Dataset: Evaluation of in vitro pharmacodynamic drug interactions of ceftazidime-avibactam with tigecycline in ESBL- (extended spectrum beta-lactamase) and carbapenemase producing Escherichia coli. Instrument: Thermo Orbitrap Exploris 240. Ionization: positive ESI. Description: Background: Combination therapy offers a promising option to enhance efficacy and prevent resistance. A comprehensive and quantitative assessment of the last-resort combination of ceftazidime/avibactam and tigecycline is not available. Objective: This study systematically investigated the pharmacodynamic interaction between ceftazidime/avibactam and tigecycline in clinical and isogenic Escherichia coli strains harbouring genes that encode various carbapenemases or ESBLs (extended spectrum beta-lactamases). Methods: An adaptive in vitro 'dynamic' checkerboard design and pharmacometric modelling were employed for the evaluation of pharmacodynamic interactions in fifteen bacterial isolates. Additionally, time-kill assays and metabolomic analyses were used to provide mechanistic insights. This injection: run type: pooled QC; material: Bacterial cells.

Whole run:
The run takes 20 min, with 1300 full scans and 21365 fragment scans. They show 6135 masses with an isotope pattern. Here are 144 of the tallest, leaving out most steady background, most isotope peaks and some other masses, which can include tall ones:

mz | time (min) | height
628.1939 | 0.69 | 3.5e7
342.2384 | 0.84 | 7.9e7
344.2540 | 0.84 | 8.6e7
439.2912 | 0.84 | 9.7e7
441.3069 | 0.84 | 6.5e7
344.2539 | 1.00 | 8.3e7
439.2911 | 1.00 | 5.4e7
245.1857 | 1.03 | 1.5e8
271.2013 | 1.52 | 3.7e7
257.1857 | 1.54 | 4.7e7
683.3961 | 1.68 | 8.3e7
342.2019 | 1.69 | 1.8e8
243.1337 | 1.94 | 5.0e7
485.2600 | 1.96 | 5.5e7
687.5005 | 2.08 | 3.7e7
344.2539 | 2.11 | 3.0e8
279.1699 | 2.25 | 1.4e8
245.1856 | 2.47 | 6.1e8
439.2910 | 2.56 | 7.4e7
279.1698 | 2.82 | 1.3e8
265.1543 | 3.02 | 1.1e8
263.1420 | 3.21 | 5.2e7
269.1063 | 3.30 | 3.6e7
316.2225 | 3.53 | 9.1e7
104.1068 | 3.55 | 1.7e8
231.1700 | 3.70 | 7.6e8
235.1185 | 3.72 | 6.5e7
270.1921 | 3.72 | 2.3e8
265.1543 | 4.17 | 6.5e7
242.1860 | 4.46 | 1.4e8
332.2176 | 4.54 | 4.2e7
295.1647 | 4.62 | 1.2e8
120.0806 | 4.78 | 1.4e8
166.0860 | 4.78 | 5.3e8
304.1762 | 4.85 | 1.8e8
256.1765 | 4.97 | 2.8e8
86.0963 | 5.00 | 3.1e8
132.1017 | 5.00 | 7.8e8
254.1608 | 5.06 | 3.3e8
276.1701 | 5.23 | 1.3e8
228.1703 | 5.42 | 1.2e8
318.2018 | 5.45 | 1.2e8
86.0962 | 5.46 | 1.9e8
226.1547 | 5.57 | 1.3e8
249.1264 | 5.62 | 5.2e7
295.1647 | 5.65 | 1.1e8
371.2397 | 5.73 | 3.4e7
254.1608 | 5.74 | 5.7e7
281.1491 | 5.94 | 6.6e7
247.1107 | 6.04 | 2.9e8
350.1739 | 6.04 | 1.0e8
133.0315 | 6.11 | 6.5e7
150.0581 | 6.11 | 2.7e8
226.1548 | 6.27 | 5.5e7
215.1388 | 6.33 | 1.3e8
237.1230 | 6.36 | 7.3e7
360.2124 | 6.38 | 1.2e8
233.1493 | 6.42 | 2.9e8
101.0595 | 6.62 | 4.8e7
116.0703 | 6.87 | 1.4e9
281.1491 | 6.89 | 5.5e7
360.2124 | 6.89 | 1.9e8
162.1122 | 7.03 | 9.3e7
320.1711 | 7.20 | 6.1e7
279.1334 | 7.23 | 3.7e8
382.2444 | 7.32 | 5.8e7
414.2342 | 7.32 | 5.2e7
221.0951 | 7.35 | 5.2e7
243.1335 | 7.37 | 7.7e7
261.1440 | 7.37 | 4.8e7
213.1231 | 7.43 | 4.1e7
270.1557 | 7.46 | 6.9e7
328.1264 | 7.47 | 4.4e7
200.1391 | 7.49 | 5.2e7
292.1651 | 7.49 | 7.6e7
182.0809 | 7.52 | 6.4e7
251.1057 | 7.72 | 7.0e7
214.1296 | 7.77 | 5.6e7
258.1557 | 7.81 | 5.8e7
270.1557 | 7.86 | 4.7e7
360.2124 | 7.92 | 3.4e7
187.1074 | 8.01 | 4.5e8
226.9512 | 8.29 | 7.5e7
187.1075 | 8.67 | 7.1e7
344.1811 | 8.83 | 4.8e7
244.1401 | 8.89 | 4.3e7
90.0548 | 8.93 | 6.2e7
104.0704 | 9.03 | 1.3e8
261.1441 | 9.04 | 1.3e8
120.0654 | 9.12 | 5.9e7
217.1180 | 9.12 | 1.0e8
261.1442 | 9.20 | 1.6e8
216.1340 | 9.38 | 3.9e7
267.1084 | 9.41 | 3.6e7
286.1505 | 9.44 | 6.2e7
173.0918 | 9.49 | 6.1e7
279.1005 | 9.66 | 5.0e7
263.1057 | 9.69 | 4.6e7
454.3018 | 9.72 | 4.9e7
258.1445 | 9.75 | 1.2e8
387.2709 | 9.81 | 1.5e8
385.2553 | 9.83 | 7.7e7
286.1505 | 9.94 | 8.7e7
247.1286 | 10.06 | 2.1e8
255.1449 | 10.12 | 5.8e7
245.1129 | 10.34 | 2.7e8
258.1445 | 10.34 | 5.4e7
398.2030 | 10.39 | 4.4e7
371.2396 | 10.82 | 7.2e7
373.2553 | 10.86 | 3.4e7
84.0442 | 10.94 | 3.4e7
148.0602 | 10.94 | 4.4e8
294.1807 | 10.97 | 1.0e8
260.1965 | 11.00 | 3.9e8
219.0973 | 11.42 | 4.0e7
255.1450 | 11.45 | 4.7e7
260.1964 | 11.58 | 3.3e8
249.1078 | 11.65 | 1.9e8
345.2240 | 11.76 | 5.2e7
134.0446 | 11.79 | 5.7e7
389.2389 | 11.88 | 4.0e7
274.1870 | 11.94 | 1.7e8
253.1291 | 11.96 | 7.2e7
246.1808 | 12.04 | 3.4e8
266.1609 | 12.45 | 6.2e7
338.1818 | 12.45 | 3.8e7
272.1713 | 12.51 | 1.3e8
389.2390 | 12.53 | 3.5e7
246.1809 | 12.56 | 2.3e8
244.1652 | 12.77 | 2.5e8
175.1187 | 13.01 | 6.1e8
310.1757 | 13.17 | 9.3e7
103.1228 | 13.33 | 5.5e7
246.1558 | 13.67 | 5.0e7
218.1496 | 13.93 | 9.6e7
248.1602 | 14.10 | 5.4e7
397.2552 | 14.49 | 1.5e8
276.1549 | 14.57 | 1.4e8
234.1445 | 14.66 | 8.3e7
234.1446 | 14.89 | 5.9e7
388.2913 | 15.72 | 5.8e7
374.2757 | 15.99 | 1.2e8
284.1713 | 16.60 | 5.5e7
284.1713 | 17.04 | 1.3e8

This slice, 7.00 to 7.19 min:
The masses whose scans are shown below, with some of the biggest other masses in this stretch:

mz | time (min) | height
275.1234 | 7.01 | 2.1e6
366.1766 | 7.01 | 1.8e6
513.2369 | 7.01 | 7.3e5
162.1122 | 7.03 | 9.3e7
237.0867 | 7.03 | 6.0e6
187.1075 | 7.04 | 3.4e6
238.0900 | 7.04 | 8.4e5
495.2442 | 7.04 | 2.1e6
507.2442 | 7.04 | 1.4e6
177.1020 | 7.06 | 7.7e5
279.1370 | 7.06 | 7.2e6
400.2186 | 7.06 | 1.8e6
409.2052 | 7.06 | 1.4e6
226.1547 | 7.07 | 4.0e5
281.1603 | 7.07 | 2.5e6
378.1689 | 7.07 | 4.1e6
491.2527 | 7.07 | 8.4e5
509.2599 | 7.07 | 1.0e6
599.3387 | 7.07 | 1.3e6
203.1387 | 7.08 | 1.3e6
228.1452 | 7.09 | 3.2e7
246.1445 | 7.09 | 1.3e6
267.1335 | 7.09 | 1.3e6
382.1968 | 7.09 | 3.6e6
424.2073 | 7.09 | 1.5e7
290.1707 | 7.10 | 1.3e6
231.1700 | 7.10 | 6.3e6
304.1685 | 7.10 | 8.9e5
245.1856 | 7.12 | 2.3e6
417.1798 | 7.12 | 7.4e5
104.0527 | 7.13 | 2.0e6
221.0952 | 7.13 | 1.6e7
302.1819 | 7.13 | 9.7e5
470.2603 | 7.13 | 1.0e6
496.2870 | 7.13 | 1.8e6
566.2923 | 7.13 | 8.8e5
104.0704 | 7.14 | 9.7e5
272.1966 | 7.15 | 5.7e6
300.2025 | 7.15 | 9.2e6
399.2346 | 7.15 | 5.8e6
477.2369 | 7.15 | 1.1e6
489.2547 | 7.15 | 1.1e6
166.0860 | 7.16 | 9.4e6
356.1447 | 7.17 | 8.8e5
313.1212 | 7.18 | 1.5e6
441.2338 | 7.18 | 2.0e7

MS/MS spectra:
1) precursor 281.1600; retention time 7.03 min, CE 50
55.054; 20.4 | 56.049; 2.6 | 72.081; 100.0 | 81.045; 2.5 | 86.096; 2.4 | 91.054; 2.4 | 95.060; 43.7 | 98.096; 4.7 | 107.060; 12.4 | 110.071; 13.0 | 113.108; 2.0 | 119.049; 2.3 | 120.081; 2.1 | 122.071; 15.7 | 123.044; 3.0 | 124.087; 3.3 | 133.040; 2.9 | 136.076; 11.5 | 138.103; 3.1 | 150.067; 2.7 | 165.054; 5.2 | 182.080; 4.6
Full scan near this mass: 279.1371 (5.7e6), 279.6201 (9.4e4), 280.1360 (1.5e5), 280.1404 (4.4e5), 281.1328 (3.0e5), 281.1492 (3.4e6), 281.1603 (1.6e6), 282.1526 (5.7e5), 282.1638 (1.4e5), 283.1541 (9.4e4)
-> Best ion formula, uncertain: C13H21N4O3+. This ion alone may not settle the call. Estimated probability 0.83. The spectrum may be mixed.

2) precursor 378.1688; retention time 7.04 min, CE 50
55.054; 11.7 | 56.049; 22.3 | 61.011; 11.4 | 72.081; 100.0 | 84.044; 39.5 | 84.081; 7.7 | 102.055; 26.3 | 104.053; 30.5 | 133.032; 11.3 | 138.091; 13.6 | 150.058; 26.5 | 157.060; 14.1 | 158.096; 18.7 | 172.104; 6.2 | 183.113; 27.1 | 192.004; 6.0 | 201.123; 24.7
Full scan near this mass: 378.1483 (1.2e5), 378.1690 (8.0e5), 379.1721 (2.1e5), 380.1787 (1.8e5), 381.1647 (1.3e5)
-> Assigned product ions: 183.113 C9H15N2O2+, 104.053 C4H10NS+, 84.044 C4H6NO+, 72.081 C4H10N+. C15H28N3O6S+; most likely C15H27N3O6S as [M+H]+. No structure assigned. Estimated probability 0.96.
Ranked candidates for C15H27N3O6S [M+H]+: Glu-Val-Met, CSCCC(NC(=O)C(NC(=O)C(N)CCC(=O)O)C(C)C)C(=O)O (0.06) | Glu-Met-Val, CSCCC(NC(=O)C(N)CCC(=O)O)C(=O)NC(C(=O)O)C(C)C (0.06) | Met-Glu-Val, CSCCC(N)C(=O)NC(CCC(=O)O)C(=O)NC(C(=O)O)C(C)C (0.04) | Val-Glu-Met, CSCCC(NC(=O)C(CCC(=O)O)NC(=O)C(N)C(C)C)C(=O)O (0.03) | something else (0.81)

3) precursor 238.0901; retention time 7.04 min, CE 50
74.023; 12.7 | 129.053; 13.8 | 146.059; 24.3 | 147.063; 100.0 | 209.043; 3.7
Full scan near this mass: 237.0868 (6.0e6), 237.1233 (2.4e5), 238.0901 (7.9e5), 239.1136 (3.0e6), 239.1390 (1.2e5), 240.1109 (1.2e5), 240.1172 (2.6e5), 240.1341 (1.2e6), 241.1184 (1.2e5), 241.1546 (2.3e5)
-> The ion is C11H13N2O4+. The selected precursor is its M+1 isotope peak.

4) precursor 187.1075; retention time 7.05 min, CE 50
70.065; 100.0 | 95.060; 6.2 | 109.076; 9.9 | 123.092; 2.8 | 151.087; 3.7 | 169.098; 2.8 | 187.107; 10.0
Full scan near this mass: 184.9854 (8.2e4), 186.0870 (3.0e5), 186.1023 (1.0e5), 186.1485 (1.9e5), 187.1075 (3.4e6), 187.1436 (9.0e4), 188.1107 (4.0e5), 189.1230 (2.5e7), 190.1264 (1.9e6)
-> Fragments: 109.076 C6H9N2+, 95.060 C5H7N2+, 70.065 C4H8N+. The ion is C8H15N2O3+. May be an in-source fragment. Estimated probability 1.00.

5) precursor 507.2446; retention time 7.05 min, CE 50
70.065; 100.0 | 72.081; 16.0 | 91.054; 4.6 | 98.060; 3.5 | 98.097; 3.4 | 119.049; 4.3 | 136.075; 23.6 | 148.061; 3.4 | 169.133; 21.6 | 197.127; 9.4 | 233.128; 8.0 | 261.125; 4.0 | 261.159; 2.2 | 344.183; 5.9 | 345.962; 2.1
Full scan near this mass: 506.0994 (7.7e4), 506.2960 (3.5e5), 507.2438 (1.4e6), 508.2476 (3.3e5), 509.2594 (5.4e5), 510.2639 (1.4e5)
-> C24H35N4O8+; most likely C24H34N4O8 as [M+H]+. No structure assigned. Estimated probability 1.00. Likely class: Polypeptides.
Ranked candidates for C24H34N4O8 [M+H]+: CC(C)C(NC(=O)C1CCCN1C(=O)C(N)Cc1ccc(O)cc1)C(=O)NC(CCC(=O)O)C(=O)O (in silico) (0.21) | something else (0.79)

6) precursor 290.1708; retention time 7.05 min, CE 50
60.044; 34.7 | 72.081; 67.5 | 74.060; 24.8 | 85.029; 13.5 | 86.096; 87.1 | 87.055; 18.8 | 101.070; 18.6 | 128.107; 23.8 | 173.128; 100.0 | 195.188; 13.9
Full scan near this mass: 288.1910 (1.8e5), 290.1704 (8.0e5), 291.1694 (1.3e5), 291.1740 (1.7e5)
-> Fragment formulas: 173.128 C8H17N2O2+, 128.107 C7H14NO+, 86.096 C5H12N+, 74.060 C3H8NO+, 72.081 C4H10N+, 60.044 C2H6NO+. C12H24N3O5+; most likely C12H23N3O5 as [M+H]+. No structure assigned. Estimated probability 0.99.
Ranked candidates for C12H23N3O5 [M+H]+: Ser-Ile-Ala, CCC(C)C(NC(=O)C(N)CO)C(=O)NC(C)C(=O)O (0.07) | Leu-Ser-Ala, CC(C)CC(N)C(=O)NC(CO)C(=O)NC(C)C(=O)O (0.05) | Ser-Leu-Ala, CC(C)CC(NC(=O)C(N)CO)C(=O)NC(C)C(=O)O (0.05) | something else (0.83)

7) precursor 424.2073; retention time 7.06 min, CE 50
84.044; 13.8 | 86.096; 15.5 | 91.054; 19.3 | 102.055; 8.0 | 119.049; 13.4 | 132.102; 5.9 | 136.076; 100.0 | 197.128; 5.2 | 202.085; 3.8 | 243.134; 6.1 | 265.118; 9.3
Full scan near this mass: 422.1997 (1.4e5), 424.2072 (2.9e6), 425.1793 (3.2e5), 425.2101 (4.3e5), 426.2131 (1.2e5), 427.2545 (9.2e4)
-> Peaks explained: 136.076 C8H10NO+, 91.054 C7H7+. Tentatively Tyr-Ile-Glu, CCC(C)C(NC(=O)C(N)Cc1ccc(O)cc1)C(=O)NC(CCC(=O)O)C(=O)O or a related isomer (C20H29N3O7, [M+H]+). Estimated probability 0.52.

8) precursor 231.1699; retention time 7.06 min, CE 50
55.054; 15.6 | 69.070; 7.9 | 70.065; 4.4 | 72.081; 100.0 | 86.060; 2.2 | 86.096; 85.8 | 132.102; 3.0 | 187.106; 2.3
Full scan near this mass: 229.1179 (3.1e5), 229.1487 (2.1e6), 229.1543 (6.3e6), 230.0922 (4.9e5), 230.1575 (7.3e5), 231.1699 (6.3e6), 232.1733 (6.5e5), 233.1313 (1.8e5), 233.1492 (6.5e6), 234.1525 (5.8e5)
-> Diagnostic: 86.096 leucine/isoleucine immonium, 72.081 valine immonium. Level 2: ValylIsoleucine | C11H22N2O3 | [M+H]+ | CCC(C)C(NC(=O)C(N)C(C)C)C(=O)O A positional isomer or stereoisomer could give the same spectrum.

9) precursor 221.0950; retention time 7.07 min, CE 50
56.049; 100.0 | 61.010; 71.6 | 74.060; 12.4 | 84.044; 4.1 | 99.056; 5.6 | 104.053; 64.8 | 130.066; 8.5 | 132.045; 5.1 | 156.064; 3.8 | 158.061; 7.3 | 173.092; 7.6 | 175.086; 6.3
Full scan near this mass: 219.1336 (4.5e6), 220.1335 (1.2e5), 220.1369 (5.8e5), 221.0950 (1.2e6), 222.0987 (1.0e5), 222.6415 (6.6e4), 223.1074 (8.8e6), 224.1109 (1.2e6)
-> Peaks explained: 173.092 C7H13N2O3+, 104.053 C4H10NS+, 84.044 C4H6NO+, 61.010 C2H5S+, 56.049 C3H6N+. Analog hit: Methionine | CSCCC(N)C(=O)O | [M+H]+ | delta +71.0371 | +C3H5NO. So [M+H]+ of C8H16N2O3S. Reads as an alanine-size residue added. Treat the relationship as a lead only.

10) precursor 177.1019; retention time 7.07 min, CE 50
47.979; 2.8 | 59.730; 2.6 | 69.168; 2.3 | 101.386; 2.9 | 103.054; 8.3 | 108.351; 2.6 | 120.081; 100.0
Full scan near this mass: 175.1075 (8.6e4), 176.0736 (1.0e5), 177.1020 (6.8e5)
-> Fragment formulas: 120.081 C8H10N+, 103.054 C8H7+. C10H13N2O+; most likely C10H12N2O as [M+H]+. No structure assigned. Estimated probability 0.91.

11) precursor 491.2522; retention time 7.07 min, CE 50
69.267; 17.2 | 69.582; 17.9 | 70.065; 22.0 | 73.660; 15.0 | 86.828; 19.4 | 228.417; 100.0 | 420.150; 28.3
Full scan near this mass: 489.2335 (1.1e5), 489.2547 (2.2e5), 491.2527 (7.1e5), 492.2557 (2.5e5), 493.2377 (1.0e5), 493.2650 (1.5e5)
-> Best ion formula, uncertain: C21H37N4O9+. The selected precursor is its M+2 isotope peak.

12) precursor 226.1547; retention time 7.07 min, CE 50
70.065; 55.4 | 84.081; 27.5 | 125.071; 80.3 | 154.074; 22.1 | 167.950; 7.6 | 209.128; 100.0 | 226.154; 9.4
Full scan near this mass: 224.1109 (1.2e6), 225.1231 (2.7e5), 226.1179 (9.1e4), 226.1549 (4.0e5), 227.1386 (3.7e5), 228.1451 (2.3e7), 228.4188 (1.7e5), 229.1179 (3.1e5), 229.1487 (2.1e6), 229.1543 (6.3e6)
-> Fragment formulas: 209.128 C11H17N2O2+, 125.071 C6H9N2O+. C11H20N3O2+; most likely C11H19N3O2 as [M+H]+. No structure assigned. Estimated probability 0.82. Likely class: Carboxylic acids and derivatives.

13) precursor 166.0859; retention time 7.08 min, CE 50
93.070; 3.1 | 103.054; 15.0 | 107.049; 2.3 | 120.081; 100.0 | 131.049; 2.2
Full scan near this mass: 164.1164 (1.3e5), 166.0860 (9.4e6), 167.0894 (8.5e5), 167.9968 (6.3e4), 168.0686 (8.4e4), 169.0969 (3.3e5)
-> Peaks explained: 120.081 C8H10N+, 103.054 C8H7+, 93.070 C7H9+. Putatively Phenylalanine (C9H11NO2, [M+H]+): NC(Cc1ccccc1)C(=O)O Regioisomers cannot be ruled out by MS2. Compound class: Organic acids and derivatives > Carboxylic acids and derivatives.

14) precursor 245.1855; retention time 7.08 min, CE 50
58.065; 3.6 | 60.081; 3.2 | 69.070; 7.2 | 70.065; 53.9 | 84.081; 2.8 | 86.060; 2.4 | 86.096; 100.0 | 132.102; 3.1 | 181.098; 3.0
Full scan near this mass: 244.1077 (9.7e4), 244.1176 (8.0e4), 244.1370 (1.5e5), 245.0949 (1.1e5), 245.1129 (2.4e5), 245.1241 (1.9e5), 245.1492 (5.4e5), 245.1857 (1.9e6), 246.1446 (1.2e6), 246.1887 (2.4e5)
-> Fragments: 86.096 C5H12N+, 70.065 C4H8N+, 69.070 C5H9+. Tentatively H-Leu-Ile-OH, CCC(C)C(NC(=O)C(N)CC(C)C)C(=O)O or a related isomer (C12H24N2O3, [M+H]+). Estimated probability 0.57. Likely class: Carboxylic acids and derivatives.

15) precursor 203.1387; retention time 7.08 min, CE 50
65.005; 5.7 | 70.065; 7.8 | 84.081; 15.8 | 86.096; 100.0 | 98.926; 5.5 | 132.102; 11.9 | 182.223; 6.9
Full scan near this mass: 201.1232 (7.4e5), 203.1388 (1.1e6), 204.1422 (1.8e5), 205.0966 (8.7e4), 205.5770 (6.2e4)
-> Fragment formulas: 132.102 C6H14NO2+, 86.096 C5H12N+, 84.081 C5H10N+, 70.065 C4H8N+. C9H19N2O3+; most likely C9H18N2O3 as [M+H]+. No structure assigned. Estimated probability 0.95. Likely class: Carboxylic acids and derivatives.
Ranked candidates for C9H18N2O3 [M+H]+: Ala-Ile, CCC(C)C(NC(=O)C(C)N)C(=O)O (0.23) | Ala-Leu, CC(C)CC(NC(=O)C(C)N)C(=O)O (0.04) | something else (0.73)

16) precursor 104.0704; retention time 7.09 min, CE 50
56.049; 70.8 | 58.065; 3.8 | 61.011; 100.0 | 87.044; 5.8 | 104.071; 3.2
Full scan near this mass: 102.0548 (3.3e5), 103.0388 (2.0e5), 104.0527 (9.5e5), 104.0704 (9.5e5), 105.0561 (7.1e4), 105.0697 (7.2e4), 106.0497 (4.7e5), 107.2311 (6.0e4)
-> Assigned product ions: 87.044 C4H7O2+, 56.049 C3H6N+. C4H10NO2+; most likely C4H9NO2 as [M+H]+. No structure assigned. Some main peaks are unassigned, so the spectrum may be mixed. The spectrum may be mixed.

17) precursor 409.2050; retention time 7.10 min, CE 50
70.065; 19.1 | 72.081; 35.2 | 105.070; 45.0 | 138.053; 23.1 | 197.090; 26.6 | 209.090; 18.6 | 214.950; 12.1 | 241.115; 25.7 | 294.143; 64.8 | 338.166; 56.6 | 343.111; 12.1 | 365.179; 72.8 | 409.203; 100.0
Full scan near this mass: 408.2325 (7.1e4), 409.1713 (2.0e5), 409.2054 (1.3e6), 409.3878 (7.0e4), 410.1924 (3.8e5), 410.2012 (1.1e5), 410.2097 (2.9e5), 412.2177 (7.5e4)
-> Assigned product ions: 365.179 C15H26N4NaO5+, 294.143 C12H21N3NaO4+, 105.070 C8H9+. C17H30N4NaO6+; most likely C17H30N4O6 as [M+Na]+. No structure assigned. Estimated probability 1.00.
Ranked candidates for C17H30N4O6 [M+Na]+: CC(NC(=O)C1CCCN1C(=O)C(NC(=O)C(N)C(C)C)C(C)O)C(=O)O (in silico) (0.13) | CC(C)C(NC(=O)C(N)C(C)O)C(=O)N1CCCC1C(=O)N(C)CC(=O)O (0.07) | something else (0.80)

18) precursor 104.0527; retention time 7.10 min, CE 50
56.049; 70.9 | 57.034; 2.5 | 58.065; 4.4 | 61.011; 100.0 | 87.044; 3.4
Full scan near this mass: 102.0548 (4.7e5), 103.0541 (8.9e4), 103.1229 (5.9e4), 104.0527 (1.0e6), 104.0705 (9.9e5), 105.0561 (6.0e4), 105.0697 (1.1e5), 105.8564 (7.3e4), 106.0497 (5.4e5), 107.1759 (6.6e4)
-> Comes out with scan 9, whose fragments include this mass, so it may be a piece broken off in the ion source. Without that clue: Peaks explained: 61.011 C2H5S+, 58.065 C3H8N+, 56.049 C3H6N+. C4H10NS+; most likely C4H9NS as [M+H]+. No structure assigned. Estimated probability 0.94.
Ranked candidates for C4H9NS [M+H]+: CSCCC=N (in silico) (0.17) | 1-(methylsulfanylmethyl)aziridine, CSCN1CC1 (0.10) | N-(methylsulfanylmethyl)ethenamine, C=CNCSC (0.05) | something else (0.68)

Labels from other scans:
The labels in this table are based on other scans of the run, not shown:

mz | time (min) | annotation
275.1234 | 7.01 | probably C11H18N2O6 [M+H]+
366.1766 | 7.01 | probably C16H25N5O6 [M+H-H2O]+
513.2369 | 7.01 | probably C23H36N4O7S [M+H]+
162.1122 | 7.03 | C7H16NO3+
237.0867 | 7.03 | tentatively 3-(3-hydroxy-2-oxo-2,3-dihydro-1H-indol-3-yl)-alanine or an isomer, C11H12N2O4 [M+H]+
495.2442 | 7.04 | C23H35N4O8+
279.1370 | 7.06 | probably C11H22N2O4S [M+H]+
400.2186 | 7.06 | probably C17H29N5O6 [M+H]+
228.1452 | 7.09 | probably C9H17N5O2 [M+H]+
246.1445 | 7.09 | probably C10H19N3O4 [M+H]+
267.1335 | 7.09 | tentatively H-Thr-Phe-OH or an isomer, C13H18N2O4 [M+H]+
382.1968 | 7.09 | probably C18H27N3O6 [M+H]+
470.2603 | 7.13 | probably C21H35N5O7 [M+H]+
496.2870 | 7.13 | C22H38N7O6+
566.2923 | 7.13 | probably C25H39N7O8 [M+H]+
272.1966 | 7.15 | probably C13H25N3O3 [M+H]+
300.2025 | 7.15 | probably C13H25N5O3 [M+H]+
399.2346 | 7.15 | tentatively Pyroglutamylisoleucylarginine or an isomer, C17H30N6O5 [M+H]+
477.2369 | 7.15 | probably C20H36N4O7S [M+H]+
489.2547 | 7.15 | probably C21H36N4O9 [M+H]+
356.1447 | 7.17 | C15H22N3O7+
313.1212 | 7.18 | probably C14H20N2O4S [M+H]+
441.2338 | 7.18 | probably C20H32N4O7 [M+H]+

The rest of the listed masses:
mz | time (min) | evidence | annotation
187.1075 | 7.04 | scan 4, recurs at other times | C8H15N2O3+ (perhaps background, or a peak's tail)
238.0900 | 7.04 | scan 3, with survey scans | probably an isotope peak of 237.0867
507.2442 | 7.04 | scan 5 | probably C24H34N4O8 [M+H]+
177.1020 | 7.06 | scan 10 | probably C10H12N2O [M+H]+
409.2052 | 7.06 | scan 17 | probably C17H30N4O6 [M+Na]+
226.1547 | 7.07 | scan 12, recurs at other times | probably C11H19N3O2 [M+H]+ (perhaps background, or a peak's tail)
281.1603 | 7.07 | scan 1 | tentatively C13H21N4O3+ (the spectrum may be mixed)
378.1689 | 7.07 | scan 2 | probably C15H27N3O6S [M+H]+
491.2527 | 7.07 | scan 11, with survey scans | probably an isotope peak of 489.2547
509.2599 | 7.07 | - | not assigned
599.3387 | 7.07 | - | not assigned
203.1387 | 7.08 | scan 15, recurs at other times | probably C9H18N2O3 [M+H]+ (perhaps background, or a peak's tail)
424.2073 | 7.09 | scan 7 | tentatively Tyr-Ile-Glu or an isomer, C20H29N3O7 [M+H]+
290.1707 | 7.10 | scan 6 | probably C12H23N3O5 [M+H]+
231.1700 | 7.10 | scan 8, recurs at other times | putatively ValylIsoleucine or an isomer, C11H22N2O3 [M+H]+ (perhaps background, or a peak's tail)
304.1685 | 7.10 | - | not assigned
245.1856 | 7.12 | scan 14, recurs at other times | tentatively H-Leu-Ile-OH or an isomer, C12H24N2O3 [M+H]+ (perhaps background, or a peak's tail)
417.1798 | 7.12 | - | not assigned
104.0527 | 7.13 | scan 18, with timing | C4H10NS+, probably an in-source fragment of the molecule that gives 221.0952 (C8H16N2O3S)
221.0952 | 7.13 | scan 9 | probably C8H16N2O3S [M+H]+
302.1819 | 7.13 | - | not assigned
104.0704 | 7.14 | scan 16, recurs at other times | probably C4H9NO2 [M+H]+ (the spectrum may be mixed) (perhaps background, or a peak's tail)
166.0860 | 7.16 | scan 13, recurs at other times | putatively Phenylalanine, C9H11NO2 [M+H]+ (perhaps background, or a peak's tail)

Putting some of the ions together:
- At 7.13 min, 2 masses probably come from one molecule, C8H16N2O3S: 221.0952 [M+H]+ and 104.0527 fragment.